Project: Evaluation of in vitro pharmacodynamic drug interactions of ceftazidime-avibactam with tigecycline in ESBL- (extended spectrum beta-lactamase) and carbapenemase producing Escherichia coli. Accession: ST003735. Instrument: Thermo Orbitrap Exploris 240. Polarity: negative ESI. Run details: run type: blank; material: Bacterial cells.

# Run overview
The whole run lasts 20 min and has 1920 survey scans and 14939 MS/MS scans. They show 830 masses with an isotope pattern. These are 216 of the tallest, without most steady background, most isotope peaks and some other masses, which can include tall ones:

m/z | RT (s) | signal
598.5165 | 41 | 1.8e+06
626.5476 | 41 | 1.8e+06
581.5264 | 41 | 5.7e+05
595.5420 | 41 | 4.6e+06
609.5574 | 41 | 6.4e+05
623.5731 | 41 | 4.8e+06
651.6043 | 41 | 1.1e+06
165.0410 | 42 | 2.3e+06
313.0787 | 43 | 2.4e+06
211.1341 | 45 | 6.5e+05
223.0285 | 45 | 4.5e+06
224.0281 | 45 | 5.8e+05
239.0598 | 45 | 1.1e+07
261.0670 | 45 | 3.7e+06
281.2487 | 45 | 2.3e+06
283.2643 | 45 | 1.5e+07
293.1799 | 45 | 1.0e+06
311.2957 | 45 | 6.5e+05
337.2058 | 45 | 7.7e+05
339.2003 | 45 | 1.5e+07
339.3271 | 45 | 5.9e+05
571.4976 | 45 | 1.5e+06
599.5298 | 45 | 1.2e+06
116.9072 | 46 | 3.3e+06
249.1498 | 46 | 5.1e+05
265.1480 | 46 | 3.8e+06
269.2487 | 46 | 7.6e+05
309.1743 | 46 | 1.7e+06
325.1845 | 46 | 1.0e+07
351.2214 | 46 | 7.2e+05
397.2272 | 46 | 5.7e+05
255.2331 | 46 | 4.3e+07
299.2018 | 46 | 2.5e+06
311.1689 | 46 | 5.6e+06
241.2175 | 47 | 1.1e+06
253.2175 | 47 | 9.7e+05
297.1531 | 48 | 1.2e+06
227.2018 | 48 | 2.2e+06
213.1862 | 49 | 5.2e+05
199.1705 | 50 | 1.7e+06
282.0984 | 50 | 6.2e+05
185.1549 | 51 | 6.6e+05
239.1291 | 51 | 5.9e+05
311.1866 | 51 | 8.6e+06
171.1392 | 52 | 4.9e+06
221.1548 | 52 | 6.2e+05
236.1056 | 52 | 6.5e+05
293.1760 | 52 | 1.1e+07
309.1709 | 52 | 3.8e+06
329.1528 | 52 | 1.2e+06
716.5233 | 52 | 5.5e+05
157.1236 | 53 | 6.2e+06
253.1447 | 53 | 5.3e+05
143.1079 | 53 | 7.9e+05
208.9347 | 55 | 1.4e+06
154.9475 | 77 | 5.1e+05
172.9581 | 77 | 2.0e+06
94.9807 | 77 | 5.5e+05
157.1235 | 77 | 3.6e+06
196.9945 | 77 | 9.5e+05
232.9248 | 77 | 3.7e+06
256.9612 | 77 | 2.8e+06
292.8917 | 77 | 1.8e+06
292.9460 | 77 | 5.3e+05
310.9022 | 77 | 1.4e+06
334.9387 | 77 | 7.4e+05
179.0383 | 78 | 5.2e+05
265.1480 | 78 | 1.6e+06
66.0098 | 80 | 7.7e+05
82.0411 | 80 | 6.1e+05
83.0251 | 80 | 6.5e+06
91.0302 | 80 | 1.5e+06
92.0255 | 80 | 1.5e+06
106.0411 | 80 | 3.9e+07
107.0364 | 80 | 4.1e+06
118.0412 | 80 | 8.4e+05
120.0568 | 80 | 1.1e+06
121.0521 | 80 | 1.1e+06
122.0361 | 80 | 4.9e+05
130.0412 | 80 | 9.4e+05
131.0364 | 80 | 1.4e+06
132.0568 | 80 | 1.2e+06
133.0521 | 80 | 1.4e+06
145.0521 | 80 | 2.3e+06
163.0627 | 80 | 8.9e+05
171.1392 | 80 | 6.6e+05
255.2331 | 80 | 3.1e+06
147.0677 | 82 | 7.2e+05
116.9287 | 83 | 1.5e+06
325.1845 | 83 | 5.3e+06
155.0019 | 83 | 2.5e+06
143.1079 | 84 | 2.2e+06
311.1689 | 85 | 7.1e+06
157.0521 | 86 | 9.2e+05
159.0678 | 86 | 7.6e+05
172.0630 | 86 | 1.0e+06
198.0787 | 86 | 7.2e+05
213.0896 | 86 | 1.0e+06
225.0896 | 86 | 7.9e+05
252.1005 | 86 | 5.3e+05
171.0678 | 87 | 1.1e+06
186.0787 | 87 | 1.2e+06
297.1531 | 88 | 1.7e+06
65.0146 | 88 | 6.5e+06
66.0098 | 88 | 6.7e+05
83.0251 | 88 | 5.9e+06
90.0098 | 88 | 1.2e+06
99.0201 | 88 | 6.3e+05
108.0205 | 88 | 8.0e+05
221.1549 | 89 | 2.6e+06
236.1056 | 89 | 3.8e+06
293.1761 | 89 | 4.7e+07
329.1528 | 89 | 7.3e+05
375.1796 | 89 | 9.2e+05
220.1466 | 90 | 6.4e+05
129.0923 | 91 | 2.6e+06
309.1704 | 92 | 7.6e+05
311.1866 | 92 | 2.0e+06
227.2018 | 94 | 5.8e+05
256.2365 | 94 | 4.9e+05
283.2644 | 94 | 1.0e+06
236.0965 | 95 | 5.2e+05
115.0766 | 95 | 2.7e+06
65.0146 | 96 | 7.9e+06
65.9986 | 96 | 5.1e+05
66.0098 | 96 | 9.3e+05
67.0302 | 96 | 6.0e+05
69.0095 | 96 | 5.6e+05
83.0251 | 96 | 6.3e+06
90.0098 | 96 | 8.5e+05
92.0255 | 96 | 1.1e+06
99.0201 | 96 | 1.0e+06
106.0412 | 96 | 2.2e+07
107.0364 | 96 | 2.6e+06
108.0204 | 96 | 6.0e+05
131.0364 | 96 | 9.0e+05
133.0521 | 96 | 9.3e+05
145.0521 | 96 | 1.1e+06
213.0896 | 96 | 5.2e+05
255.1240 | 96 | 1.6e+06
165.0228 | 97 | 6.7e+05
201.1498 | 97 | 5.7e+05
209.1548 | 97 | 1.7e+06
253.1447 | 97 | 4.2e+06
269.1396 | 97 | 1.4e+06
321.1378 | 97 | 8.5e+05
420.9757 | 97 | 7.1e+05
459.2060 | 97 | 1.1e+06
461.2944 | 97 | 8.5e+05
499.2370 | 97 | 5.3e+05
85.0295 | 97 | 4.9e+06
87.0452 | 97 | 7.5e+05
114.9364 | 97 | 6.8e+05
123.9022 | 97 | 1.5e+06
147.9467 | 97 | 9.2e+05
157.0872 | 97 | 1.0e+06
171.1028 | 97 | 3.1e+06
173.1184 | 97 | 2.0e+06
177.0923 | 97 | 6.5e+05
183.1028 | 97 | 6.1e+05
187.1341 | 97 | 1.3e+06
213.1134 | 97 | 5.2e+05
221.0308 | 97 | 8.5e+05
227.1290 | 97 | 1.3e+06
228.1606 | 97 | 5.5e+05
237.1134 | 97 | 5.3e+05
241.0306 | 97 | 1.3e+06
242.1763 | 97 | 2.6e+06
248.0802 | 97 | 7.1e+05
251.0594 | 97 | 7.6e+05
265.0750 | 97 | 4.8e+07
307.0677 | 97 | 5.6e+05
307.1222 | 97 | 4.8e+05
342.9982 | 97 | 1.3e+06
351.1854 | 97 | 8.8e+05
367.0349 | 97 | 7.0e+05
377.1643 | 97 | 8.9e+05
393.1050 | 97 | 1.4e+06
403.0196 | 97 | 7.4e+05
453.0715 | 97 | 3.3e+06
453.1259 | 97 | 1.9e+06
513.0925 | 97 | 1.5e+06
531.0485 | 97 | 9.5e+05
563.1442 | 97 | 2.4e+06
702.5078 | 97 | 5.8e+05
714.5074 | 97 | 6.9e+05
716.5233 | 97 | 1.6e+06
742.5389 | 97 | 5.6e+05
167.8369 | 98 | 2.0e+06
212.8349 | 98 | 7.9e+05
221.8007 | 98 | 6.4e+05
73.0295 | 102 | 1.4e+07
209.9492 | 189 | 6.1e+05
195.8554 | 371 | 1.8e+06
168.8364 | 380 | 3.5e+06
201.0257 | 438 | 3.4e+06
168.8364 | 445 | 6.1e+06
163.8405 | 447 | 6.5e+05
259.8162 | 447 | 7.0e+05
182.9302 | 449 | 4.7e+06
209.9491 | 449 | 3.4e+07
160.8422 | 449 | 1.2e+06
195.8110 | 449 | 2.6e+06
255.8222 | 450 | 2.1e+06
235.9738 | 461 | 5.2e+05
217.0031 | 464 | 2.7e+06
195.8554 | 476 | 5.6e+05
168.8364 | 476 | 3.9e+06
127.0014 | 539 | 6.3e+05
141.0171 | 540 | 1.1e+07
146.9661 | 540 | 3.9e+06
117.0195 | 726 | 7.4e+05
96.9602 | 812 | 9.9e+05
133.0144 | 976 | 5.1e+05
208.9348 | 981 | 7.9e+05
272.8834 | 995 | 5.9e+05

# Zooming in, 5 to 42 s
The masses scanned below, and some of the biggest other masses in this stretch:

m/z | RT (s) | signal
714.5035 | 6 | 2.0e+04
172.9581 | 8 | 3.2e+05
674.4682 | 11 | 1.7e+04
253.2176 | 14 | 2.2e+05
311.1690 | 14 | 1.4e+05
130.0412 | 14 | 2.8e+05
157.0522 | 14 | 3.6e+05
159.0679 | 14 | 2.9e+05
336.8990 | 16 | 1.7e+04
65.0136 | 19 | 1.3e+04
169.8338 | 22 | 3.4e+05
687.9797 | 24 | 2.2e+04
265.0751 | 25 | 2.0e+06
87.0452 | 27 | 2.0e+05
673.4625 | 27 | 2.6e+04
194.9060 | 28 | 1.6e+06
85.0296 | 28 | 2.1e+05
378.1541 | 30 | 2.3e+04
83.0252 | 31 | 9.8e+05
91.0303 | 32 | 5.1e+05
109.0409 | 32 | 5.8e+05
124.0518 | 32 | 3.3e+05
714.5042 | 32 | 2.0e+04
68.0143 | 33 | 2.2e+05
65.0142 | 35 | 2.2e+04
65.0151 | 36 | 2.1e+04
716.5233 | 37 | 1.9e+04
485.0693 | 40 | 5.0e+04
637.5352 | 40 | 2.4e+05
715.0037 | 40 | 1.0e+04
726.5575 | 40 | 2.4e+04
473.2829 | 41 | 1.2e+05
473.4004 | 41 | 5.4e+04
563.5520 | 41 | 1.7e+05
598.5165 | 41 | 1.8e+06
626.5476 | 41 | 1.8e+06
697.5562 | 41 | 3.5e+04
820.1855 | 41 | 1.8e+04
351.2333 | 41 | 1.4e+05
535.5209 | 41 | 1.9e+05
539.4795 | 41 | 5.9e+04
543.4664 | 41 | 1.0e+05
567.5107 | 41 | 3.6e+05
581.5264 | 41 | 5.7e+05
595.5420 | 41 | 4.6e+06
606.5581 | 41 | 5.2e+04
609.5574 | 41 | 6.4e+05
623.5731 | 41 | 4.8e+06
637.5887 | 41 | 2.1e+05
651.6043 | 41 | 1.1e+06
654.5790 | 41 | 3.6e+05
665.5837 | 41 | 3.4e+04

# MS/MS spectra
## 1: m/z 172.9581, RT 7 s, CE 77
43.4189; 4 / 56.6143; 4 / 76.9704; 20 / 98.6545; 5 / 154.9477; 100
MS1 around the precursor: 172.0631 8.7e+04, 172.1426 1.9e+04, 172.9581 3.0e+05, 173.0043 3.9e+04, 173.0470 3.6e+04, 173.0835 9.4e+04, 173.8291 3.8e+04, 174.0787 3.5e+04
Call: The ion is C2H5O5S2-. A better scan would help confirm this.
Peak formulas, by exact mass:
  76.9704 = CHO2S- (loss of CH4O3S)
  154.9477 = C2H3O4S2- (loss of H2O)

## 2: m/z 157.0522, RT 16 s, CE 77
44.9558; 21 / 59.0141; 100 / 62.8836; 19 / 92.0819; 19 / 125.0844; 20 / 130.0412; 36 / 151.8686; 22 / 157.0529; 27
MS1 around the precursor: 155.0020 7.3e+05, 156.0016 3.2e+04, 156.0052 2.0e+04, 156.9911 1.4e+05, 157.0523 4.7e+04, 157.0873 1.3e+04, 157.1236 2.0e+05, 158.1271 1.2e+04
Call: The ion is C8H5N4-. A better scan would help confirm this. Much of the strong signal is not assigned to this ion. The spectrum may be mixed.

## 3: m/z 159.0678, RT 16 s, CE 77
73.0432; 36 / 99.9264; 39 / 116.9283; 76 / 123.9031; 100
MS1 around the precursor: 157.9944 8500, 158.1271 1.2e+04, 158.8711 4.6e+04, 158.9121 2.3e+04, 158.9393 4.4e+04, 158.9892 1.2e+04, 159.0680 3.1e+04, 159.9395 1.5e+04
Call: The ion is C8H7N4-. A better scan would help confirm this. Much of the strong signal is not assigned to this ion. The spectrum may be mixed.

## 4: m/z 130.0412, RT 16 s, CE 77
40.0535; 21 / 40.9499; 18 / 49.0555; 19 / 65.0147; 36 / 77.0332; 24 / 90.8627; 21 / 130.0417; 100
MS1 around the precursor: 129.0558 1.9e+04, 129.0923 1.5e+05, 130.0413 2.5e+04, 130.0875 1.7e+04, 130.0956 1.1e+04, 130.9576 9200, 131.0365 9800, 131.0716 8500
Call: The ion is C7H4N3-. A better scan would help confirm this. The spectrum may be mixed.

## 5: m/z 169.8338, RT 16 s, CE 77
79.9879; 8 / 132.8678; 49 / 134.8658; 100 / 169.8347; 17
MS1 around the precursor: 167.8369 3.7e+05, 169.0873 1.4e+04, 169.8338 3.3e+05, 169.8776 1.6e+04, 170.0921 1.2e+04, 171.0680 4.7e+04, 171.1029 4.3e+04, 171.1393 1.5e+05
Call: Likely inorganic or metal-containing ion. A better scan would help confirm this.

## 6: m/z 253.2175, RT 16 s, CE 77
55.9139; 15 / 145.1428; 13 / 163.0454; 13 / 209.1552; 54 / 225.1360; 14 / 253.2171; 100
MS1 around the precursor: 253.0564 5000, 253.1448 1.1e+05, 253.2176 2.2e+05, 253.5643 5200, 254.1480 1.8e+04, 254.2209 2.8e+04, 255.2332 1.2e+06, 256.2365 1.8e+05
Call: The ion is C16H29O2-. A better scan would help confirm this.

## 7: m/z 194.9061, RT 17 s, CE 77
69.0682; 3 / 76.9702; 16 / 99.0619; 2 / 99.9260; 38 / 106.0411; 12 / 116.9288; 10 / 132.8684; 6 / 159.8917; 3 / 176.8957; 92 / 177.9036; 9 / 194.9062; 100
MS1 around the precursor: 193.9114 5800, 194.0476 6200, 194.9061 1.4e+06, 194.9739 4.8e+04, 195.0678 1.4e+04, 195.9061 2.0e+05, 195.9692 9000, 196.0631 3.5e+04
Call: Likely inorganic or metal-containing ion.

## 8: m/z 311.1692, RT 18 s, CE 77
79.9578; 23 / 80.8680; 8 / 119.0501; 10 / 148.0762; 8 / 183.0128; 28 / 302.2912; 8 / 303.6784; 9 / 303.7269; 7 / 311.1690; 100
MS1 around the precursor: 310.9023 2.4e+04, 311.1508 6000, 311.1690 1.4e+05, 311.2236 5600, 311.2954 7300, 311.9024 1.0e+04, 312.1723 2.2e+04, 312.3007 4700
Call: Tentative composition C17H27O3S-.
Structure candidates for C17H28O3S [M-H]-, most likely first:
  4-undecan-3-ylbenzenesulfonic acid, CCCCCCCCC(CC)c1ccc(S(=O)(=O)O)cc1: 0.08
  C11-LAS, CCCCCCC(CCCC)c1ccc(S(=O)(=O)O)cc1: 0.04
  none of these: 0.88
Peak formulas, by exact mass:
  119.0501 = C8H7O-
  183.0128 = C8H7O3S-
  311.1690 = C17H27O3S- precursor

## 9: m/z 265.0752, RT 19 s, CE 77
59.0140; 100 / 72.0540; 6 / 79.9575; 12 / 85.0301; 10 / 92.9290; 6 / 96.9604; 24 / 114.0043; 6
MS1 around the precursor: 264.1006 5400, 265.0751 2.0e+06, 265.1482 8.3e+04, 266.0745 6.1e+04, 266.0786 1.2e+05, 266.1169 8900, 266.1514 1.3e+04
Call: Tentative composition C10H17O6S-. A better scan would help confirm this.
Peak formulas, by exact mass:
  59.0140 = C2H3O2-
  85.0301 = C4H5O2-
  96.9604 = HO4S-

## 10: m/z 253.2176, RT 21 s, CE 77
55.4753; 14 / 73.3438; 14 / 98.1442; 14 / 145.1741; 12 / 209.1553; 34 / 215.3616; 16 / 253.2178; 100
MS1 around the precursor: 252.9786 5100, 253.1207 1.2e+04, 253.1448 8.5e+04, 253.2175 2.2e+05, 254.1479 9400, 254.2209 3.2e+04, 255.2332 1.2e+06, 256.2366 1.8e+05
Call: The ion is C16H29O2-. A better scan would help confirm this.

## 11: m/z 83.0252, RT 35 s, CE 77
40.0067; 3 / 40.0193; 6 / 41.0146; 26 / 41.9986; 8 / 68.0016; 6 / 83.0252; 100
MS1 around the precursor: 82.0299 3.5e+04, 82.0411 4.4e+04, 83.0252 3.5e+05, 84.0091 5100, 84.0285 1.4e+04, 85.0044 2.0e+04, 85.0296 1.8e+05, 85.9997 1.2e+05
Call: The ion is C3H3N2O-.
Peak formulas, by exact mass:
  40.0193 = C2H2N- (loss of HNCO)
  41.9986 = CNO- (loss of C2H3N)
  68.0016 = C2N2O-•
  83.0252 = C3H3N2O- precursor

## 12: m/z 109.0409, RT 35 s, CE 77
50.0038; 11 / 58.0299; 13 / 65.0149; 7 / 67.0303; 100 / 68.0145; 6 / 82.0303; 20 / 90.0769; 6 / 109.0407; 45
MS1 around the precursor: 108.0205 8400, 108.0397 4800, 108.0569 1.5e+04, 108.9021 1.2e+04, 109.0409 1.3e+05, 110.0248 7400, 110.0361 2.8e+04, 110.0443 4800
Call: C5H5N2O-; most likely C5H6N2O as [M-H]-. No structure assigned.
Structure candidates for C5H6N2O [M-H]-, most likely first:
  N-[(Z)-2-cyanoethenyl]acetamide, CC(=O)NC=CC#N: 0.36
  N-(1-cyanoethenyl)acetamide, C=C(C#N)NC(C)=O: 0.12
  1-Acetylimidazole, CC(=O)n1ccnc1: 0.04
  none of these: 0.48
Peak formulas, by exact mass:
  50.0038 = C3N- (loss of C2H5NO)
  65.0149 = C3HN2- (loss of C2H4O)
  67.0303 = C3H3N2- (loss of C2H2O)
  68.0145 = C3H2NO- (loss of C2H3N)
  82.0303 = C4H4NO- (loss of HCN)
  109.0407 = C5H5N2O- precursor

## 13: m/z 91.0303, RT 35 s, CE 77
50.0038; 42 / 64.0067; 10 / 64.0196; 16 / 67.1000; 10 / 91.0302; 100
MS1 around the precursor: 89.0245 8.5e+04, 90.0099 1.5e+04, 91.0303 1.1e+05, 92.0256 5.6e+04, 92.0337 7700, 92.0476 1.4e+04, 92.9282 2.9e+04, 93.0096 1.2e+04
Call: C5H3N2-; most likely C5H4N2 as [M-H]-. No structure assigned.
Structure candidates for C5H4N2 [M-H]-, most likely first:
  Pyrrole-2-carbonitrile, N#Cc1ccc[nH]1: 0.08
  1H-pyrrole-3-carbonitrile, N#Cc1cc[nH]c1: 0.06
  none of these: 0.86
Peak formulas, by exact mass:
  50.0038 = C3N- (loss of C2H3N)
  64.0067 = C3N2-•
  64.0196 = C4H2N- (loss of HCN)
  91.0302 = C5H3N2- precursor

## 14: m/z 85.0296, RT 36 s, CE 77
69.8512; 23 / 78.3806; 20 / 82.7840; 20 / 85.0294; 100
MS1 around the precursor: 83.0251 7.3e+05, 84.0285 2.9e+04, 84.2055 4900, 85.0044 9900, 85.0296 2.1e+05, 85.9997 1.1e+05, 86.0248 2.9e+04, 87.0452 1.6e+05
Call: Tentative composition C4H5O2-. A better scan would help confirm this.

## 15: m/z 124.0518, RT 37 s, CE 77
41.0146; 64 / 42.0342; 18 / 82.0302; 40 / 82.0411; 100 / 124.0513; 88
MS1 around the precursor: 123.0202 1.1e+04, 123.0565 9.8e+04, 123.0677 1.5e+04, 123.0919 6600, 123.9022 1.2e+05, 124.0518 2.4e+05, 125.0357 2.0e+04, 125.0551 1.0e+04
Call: The ion is C5H6N3O-.
Peak formulas, by exact mass:
  42.0342 = C2H4N- (loss of C3H2N2O)
  82.0302 = C4H4NO- (loss of CH2N2)
  82.0411 = C3H4N3- (loss of C2H2O)
  124.0513 = C5H6N3O- precursor

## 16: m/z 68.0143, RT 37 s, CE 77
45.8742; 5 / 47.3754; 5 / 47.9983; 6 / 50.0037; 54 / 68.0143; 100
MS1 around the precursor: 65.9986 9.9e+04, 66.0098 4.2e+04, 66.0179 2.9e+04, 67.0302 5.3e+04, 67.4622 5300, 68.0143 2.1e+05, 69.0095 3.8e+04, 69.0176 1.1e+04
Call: C3H2NO-; most likely C3H3NO as [M-H]-. No structure assigned.
Peak formulas, by exact mass:
  50.0037 = C3N- (loss of H2O)
  68.0143 = C3H2NO- precursor

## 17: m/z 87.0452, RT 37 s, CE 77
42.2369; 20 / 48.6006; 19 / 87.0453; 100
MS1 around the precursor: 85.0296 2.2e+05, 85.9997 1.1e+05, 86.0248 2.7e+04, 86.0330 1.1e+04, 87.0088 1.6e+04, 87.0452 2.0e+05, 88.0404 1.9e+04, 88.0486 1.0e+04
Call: Tentative composition C4H7O2-. A better scan would help confirm this.

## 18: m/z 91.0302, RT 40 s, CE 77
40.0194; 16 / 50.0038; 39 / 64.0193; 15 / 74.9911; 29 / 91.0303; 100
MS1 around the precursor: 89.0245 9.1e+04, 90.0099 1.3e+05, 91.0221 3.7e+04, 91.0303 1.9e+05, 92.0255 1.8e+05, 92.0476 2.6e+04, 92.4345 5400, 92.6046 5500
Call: The ion is C5H3N2-.
Peak formulas, by exact mass:
  50.0038 = C3N- (loss of C2H3N)
  64.0193 = C4H2N- (loss of HCN)
  91.0303 = C5H3N2- precursor

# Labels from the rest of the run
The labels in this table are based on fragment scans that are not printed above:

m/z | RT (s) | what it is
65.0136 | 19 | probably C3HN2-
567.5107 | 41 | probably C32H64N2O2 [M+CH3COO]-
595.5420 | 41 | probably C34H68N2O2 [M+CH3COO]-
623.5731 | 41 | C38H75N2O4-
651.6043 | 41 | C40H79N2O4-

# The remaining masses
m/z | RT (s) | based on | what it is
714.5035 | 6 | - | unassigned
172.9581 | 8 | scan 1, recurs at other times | probably C2H5O5S2- (perhaps background, or a peak's tail)
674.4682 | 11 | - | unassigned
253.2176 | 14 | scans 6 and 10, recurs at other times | probably C16H29O2- (perhaps background, or a peak's tail)
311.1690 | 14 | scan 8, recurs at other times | tentatively C17H27O3S- (perhaps background, or a peak's tail)
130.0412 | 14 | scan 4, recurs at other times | probably C7H4N3- (the spectrum may be mixed) (perhaps background, or a peak's tail)
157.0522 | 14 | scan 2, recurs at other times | probably C8H5N4- (the spectrum may be mixed) (perhaps background, or a peak's tail)
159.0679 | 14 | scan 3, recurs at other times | probably C8H7N4- (the spectrum may be mixed) (perhaps background, or a peak's tail)
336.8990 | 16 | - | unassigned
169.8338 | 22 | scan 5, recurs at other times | probably an inorganic or metal-containing ion (perhaps background, or a peak's tail)
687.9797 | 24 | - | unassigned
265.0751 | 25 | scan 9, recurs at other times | tentatively C10H17O6S- (perhaps background, or a peak's tail)
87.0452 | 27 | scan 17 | tentatively C4H7O2-
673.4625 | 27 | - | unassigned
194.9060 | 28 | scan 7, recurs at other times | probably an inorganic or metal-containing ion (perhaps background, or a peak's tail)
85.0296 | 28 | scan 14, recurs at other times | tentatively C4H5O2- (perhaps background, or a peak's tail)
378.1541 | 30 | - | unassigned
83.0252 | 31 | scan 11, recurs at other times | C3H3N2O- (perhaps background, or a peak's tail)
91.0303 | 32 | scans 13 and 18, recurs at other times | probably C5H4N2 [M-H]- (perhaps background, or a peak's tail)
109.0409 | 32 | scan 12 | probably C5H6N2O [M-H]-
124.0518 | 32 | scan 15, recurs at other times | C5H6N3O- (perhaps background, or a peak's tail)
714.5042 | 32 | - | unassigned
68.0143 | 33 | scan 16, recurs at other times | probably C3H3NO [M-H]- (perhaps background, or a peak's tail)
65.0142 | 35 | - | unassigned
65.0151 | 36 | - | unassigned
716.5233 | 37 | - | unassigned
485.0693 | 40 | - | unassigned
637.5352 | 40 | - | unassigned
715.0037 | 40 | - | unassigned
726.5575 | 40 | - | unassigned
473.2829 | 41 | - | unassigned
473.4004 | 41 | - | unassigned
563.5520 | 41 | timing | probably [M-H]- of the molecule that gives 623.5731 (C36H72N2O2)
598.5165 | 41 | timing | probably [M+NO3]- of the molecule that gives 595.5420 (C34H68N2O2)
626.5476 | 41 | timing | probably [M+NO3]- of the molecule that gives 623.5731 (C36H72N2O2)
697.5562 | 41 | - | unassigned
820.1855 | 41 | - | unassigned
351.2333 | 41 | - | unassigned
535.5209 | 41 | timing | probably [M-H]- of the molecule that gives 595.5420 (C34H68N2O2)
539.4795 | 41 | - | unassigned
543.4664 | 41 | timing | probably [M+Cl]- of the molecule that gives 567.5107 (C32H64N2O2)
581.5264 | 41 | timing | probably [M+HCOO]- of the molecule that gives 595.5420 (C34H68N2O2)
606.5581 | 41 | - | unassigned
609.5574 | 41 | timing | probably [M+HCOO]- of the molecule that gives 623.5731 (C36H72N2O2)
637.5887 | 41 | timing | probably [M+HCOO]- of the molecule that gives 651.6043 (C38H76N2O2)
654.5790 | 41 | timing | probably [M+NO3]- of the molecule that gives 651.6043 (C38H76N2O2)
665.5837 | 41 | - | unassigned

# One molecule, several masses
- At 41 s, 4 masses probably come from one molecule, C34H68N2O2: 595.5420 [M+CH3COO]-, 535.5209 [M-H]-, 581.5264 [M+HCOO]- and 598.5165 [M+NO3]-.
- At 41 s, 2 masses probably come from one molecule, C32H64N2O2: 567.5107 [M+CH3COO]- and 543.4664 [M+Cl]-.
- At 41 s, 4 masses probably come from one molecule, C36H72N2O2: 623.5731 [M+CH3COO]-, 563.5520 [M-H]-, 609.5574 [M+HCOO]- and 626.5476 [M+NO3]-.
- At 41 s, 3 masses probably come from one molecule, C38H76N2O2: 651.6043 [M+CH3COO]-, 637.5887 [M+HCOO]- and 654.5790 [M+NO3]-.